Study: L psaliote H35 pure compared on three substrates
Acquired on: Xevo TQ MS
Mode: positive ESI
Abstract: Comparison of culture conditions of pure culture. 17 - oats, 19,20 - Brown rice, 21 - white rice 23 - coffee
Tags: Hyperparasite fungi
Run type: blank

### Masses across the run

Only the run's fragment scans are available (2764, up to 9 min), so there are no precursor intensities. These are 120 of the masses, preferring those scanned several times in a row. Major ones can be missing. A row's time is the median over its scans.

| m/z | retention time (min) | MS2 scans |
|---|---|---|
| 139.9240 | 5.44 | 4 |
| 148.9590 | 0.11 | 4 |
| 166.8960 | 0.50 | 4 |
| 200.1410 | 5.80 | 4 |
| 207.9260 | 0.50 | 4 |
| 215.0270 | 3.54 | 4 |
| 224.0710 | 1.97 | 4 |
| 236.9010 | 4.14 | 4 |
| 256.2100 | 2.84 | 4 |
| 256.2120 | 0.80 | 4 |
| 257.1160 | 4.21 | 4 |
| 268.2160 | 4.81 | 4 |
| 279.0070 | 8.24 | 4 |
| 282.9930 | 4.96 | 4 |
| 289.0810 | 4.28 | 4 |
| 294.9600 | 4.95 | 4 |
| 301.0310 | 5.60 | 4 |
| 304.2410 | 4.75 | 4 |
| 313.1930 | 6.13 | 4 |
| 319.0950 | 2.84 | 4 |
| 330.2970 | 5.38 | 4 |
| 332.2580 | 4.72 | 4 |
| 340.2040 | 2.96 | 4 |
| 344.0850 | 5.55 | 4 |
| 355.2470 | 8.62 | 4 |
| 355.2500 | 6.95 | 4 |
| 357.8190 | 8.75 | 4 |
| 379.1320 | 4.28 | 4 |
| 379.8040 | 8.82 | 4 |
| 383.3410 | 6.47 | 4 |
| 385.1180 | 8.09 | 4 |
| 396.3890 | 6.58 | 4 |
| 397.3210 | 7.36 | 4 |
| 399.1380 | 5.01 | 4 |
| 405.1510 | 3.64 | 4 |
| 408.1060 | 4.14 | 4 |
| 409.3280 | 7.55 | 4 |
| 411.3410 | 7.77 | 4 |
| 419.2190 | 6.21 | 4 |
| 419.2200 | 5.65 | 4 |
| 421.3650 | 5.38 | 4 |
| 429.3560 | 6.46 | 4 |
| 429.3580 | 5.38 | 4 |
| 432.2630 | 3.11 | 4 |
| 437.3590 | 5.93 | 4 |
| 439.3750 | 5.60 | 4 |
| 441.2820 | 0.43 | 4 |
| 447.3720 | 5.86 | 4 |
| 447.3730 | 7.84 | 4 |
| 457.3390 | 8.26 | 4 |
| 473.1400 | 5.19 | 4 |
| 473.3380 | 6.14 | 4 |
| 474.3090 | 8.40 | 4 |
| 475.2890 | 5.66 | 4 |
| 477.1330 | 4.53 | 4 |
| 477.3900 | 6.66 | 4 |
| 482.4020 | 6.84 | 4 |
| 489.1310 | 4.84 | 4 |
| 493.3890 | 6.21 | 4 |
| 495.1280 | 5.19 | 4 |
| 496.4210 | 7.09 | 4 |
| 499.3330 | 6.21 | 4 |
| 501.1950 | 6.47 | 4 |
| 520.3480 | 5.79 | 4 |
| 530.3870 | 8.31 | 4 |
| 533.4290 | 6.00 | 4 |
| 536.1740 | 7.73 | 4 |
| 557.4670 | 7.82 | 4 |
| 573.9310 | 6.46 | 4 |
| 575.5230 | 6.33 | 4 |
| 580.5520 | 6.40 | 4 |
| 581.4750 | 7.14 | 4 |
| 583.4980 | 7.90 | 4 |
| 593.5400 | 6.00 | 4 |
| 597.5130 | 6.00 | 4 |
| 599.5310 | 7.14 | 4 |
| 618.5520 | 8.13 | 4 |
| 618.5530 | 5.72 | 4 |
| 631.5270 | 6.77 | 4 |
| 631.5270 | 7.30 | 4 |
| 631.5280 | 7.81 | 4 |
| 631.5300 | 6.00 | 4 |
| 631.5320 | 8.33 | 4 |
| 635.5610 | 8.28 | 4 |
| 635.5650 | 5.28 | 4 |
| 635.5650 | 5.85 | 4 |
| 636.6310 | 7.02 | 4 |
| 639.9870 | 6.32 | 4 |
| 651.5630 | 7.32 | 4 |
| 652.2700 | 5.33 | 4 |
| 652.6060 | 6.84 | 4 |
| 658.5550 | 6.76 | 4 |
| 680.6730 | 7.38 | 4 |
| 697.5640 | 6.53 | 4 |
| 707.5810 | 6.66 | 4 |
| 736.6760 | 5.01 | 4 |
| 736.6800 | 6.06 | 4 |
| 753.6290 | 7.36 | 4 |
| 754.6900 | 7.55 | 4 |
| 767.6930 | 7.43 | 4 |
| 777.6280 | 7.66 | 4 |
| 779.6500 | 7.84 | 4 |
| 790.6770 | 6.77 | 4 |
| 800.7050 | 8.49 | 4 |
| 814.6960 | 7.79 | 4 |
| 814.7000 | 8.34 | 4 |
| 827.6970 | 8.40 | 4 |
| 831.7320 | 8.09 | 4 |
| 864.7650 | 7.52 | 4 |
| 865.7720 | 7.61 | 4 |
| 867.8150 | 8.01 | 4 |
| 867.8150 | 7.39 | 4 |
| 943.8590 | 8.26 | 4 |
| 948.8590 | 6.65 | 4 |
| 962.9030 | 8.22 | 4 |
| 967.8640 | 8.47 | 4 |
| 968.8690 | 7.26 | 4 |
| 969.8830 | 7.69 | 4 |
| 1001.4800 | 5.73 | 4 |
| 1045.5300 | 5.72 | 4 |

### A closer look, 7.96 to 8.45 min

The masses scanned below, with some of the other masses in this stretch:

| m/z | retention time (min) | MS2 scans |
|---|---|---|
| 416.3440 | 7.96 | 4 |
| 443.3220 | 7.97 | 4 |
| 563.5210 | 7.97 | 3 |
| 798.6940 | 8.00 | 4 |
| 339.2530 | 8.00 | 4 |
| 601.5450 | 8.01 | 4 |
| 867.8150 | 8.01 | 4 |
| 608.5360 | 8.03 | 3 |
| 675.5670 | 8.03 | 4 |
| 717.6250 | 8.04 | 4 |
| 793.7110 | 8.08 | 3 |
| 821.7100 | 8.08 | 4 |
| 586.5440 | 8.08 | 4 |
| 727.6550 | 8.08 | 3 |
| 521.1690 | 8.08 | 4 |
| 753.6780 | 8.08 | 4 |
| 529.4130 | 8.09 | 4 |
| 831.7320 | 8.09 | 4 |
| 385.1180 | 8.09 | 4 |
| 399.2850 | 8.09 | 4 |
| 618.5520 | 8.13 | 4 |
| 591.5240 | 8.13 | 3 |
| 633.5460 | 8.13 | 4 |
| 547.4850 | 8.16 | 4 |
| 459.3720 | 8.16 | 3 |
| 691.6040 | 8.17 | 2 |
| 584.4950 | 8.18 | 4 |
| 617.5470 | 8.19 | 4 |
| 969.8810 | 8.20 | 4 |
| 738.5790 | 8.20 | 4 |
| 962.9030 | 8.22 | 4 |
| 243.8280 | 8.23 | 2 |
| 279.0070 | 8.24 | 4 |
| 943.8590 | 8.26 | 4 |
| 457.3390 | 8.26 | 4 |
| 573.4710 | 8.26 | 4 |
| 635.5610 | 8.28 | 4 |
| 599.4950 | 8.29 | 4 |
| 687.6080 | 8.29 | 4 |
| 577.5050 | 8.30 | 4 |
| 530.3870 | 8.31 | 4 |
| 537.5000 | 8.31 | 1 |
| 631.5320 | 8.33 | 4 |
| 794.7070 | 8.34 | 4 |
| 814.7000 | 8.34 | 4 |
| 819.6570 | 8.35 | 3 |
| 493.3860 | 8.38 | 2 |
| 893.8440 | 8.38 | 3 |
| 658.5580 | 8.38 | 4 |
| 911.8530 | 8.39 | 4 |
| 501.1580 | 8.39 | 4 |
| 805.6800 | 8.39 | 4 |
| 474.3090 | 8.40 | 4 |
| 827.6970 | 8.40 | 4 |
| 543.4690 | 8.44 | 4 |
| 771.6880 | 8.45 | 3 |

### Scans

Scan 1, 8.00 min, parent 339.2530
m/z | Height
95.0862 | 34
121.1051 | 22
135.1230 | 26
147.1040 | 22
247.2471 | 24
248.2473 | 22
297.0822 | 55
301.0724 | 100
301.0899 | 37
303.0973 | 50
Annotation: Ion formula probably C20H35O4+.

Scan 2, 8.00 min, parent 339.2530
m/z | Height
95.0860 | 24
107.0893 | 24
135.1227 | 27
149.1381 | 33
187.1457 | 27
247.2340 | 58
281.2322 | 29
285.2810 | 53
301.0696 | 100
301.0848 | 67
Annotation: Not annotated.

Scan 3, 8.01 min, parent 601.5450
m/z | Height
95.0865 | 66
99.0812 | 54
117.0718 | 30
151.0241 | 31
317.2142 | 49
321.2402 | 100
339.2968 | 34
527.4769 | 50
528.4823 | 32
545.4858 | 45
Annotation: Not annotated.

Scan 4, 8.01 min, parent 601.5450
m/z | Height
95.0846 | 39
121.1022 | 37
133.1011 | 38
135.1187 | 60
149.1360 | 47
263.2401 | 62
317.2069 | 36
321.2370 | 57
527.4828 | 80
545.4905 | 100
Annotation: Not annotated.

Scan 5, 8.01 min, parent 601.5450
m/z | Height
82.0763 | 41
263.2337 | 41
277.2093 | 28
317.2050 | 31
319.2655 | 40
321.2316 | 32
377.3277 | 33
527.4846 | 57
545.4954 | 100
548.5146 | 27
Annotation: No confident match or formula.

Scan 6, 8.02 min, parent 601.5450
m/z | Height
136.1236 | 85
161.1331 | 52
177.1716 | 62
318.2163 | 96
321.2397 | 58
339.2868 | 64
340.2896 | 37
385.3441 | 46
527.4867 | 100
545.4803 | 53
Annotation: Mass differences fit C4H8 to 545.4803.

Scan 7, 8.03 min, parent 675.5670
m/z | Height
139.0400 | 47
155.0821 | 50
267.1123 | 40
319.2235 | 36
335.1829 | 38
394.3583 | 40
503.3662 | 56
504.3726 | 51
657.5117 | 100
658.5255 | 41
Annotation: Unassigned.

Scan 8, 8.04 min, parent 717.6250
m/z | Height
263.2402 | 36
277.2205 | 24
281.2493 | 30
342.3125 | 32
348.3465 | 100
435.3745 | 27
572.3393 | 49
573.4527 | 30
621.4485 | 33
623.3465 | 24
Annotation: Ion formula probably C42H85O8+.

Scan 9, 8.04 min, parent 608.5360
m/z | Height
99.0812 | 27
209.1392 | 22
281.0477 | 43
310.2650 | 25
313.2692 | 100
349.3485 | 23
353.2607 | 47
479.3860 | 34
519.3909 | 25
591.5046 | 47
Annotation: Unknown.

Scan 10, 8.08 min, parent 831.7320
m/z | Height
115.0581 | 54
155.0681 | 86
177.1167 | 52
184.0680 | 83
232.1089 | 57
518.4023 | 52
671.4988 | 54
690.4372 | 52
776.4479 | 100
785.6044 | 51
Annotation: Ion formula probably C48H100N2O6P+.

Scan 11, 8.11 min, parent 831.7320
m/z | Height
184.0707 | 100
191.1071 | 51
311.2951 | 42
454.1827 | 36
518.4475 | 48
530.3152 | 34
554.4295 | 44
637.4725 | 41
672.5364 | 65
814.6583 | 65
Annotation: Ion formula probably C48H100N2O6P+.

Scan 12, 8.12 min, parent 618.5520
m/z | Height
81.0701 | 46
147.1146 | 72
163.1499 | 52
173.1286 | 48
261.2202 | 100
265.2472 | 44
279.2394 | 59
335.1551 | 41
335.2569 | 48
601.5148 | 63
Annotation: No annotation.

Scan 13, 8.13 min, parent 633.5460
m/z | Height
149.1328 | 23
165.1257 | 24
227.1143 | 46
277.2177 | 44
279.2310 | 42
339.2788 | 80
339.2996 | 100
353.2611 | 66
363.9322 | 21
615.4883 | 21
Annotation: Ion formula probably C40H73O5+.

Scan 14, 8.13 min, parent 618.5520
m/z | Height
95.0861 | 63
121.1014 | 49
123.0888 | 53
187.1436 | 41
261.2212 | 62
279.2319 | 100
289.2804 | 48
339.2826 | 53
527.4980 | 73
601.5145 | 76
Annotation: No annotation.

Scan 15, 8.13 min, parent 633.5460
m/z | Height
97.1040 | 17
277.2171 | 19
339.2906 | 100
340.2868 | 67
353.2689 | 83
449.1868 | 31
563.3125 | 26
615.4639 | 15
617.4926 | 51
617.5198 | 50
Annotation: Ion formula probably C40H73O5+.

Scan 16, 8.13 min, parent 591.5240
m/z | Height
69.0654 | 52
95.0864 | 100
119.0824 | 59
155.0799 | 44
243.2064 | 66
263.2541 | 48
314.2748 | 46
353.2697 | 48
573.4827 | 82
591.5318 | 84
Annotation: Not annotated.

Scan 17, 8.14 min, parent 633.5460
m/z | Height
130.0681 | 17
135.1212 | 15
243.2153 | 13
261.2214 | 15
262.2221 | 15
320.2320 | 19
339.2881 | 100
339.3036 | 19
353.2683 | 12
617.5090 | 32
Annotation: Ion formula probably C40H73O5+.

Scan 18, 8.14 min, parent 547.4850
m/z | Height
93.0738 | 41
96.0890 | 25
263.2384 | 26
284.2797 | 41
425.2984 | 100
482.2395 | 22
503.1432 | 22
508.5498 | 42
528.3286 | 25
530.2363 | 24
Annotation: Ion formula probably C32H68O4P+.

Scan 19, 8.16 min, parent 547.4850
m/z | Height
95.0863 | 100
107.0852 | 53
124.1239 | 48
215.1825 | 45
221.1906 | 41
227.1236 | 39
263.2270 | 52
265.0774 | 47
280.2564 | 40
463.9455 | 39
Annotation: No annotation.

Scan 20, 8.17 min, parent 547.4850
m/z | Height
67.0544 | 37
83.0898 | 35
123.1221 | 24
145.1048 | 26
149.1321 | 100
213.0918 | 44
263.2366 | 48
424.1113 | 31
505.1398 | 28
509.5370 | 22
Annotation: Formula candidates: C32H68O4P+ 0.21.

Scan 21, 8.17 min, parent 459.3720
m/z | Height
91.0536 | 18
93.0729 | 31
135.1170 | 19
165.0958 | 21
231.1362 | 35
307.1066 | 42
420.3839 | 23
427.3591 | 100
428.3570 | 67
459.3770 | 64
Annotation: Not annotated.

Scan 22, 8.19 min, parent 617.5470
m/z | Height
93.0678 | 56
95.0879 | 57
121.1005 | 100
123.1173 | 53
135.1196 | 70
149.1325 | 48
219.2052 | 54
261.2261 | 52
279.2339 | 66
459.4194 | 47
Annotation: No confident match or formula.

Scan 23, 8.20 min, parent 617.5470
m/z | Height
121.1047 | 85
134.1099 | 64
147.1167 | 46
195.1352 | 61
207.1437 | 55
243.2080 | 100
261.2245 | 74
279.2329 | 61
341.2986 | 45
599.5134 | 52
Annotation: Unassigned.

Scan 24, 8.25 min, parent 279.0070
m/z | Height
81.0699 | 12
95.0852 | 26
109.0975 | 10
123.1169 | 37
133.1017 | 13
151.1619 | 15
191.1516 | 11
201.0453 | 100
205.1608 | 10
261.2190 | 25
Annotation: Unassigned.

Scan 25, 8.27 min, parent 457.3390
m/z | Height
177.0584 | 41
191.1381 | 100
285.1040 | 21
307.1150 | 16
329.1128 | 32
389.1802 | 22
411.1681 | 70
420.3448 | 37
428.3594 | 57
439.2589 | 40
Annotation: Not annotated.

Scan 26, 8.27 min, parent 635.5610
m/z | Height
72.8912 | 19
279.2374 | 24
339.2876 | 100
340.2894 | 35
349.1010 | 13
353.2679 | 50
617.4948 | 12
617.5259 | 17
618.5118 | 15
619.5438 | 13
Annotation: Ion formula probably C40H75O5+.

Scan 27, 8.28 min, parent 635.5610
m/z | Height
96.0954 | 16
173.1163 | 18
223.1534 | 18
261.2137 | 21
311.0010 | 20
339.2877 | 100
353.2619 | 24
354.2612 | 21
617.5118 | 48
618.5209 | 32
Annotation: Ion formula probably C40H75O5+.

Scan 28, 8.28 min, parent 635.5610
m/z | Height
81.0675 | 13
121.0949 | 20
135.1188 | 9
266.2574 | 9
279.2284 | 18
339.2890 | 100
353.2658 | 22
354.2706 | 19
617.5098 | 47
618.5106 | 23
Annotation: Ion formula probably C40H75O5+.

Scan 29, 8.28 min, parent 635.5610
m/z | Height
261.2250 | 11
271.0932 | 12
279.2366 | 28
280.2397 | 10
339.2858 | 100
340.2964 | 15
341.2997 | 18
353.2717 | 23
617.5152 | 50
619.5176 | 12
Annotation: Ion formula probably C40H75O5+. Some main peaks are unassigned, so the spectrum may be mixed.

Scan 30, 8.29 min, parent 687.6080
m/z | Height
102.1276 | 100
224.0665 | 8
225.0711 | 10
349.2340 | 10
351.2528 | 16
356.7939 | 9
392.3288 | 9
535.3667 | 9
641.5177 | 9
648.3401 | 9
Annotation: Unknown.

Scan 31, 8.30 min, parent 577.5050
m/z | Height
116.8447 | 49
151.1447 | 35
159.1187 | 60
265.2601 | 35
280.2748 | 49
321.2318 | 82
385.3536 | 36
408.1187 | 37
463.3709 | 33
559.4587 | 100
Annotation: No confident match or formula.

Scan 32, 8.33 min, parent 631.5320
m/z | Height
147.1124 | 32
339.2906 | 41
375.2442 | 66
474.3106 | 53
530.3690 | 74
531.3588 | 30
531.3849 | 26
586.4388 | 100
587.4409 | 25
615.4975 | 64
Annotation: Ion formula probably C40H71O5+.

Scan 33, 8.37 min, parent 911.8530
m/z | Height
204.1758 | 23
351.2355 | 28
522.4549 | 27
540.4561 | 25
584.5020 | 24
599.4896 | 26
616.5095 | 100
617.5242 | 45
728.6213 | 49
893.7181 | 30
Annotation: No confident match or formula.

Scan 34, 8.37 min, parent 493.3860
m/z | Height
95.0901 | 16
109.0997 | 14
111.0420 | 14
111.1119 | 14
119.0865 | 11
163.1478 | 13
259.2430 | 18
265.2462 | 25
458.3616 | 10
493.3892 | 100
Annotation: No confident match or formula.

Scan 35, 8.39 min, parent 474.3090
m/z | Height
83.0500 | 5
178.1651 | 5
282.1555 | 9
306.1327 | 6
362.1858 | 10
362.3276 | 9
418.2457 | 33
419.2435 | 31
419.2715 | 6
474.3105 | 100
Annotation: Mass differences fit C4H8 to 418.2457.

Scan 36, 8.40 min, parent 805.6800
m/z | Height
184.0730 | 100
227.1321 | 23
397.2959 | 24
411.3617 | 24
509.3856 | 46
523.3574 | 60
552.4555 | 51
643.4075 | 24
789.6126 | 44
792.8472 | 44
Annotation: A weak lead: PC O-37:1, C45H90NO7P, [M+NH4]+.

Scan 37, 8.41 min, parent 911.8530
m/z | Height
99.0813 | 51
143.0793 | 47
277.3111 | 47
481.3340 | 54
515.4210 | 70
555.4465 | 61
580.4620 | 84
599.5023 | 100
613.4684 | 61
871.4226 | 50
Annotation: Unknown.

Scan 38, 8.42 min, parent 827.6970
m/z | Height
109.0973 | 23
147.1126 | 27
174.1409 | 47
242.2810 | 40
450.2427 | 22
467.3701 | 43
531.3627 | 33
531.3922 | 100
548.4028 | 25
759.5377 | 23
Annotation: No confident match or formula.

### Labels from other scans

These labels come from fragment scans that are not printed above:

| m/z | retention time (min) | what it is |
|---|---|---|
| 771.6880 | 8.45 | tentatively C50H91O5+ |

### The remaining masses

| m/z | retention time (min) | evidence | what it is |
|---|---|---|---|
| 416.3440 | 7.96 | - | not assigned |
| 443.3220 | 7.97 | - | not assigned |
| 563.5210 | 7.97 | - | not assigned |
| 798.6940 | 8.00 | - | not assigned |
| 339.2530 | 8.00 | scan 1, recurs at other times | tentatively C20H35O4+ (perhaps background, or a peak's tail) |
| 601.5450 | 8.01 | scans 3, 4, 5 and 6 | not assigned |
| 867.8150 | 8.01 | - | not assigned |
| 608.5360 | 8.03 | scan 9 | not assigned |
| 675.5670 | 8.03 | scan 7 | not assigned |
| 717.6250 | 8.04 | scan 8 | tentatively C42H85O8+ |
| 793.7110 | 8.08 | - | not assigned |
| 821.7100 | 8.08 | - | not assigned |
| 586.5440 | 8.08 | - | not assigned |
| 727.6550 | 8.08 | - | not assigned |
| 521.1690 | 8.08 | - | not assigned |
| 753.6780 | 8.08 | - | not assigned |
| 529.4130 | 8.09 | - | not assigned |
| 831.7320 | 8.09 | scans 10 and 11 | tentatively C48H100N2O6P+ |
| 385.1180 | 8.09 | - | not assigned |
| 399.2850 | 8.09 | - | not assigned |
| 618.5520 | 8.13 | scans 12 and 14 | not assigned |
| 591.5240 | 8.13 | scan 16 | not assigned |
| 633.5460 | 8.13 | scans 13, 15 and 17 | tentatively C40H73O5+ |
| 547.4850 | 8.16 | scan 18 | tentatively C32H68O4P+ |
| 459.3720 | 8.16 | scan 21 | not assigned |
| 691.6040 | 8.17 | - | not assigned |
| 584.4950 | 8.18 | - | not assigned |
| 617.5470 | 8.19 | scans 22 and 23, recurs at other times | not assigned (perhaps background, or a peak's tail) |
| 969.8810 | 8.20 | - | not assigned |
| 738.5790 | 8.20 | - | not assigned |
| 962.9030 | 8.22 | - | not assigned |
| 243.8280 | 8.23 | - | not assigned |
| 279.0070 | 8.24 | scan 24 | not assigned |
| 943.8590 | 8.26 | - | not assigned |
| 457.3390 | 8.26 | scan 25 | not assigned |
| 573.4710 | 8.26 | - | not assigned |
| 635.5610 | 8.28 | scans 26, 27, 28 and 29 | tentatively C40H75O5+ |
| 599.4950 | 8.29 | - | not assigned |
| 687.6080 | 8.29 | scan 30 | not assigned |
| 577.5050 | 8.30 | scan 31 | not assigned |
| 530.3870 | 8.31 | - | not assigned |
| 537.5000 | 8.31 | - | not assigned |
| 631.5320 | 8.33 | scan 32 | tentatively C40H71O5+ |
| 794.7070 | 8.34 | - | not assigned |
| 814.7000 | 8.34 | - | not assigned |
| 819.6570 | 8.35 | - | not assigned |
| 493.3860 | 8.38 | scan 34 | not assigned |
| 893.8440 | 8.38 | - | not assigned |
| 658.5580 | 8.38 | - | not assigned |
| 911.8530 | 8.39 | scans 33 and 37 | not assigned |
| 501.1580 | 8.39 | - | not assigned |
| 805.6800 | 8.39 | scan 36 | tentatively PC O-37:1, C45H90NO7P [M+NH4]+ |
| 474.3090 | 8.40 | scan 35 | not assigned |
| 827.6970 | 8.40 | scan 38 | not assigned |
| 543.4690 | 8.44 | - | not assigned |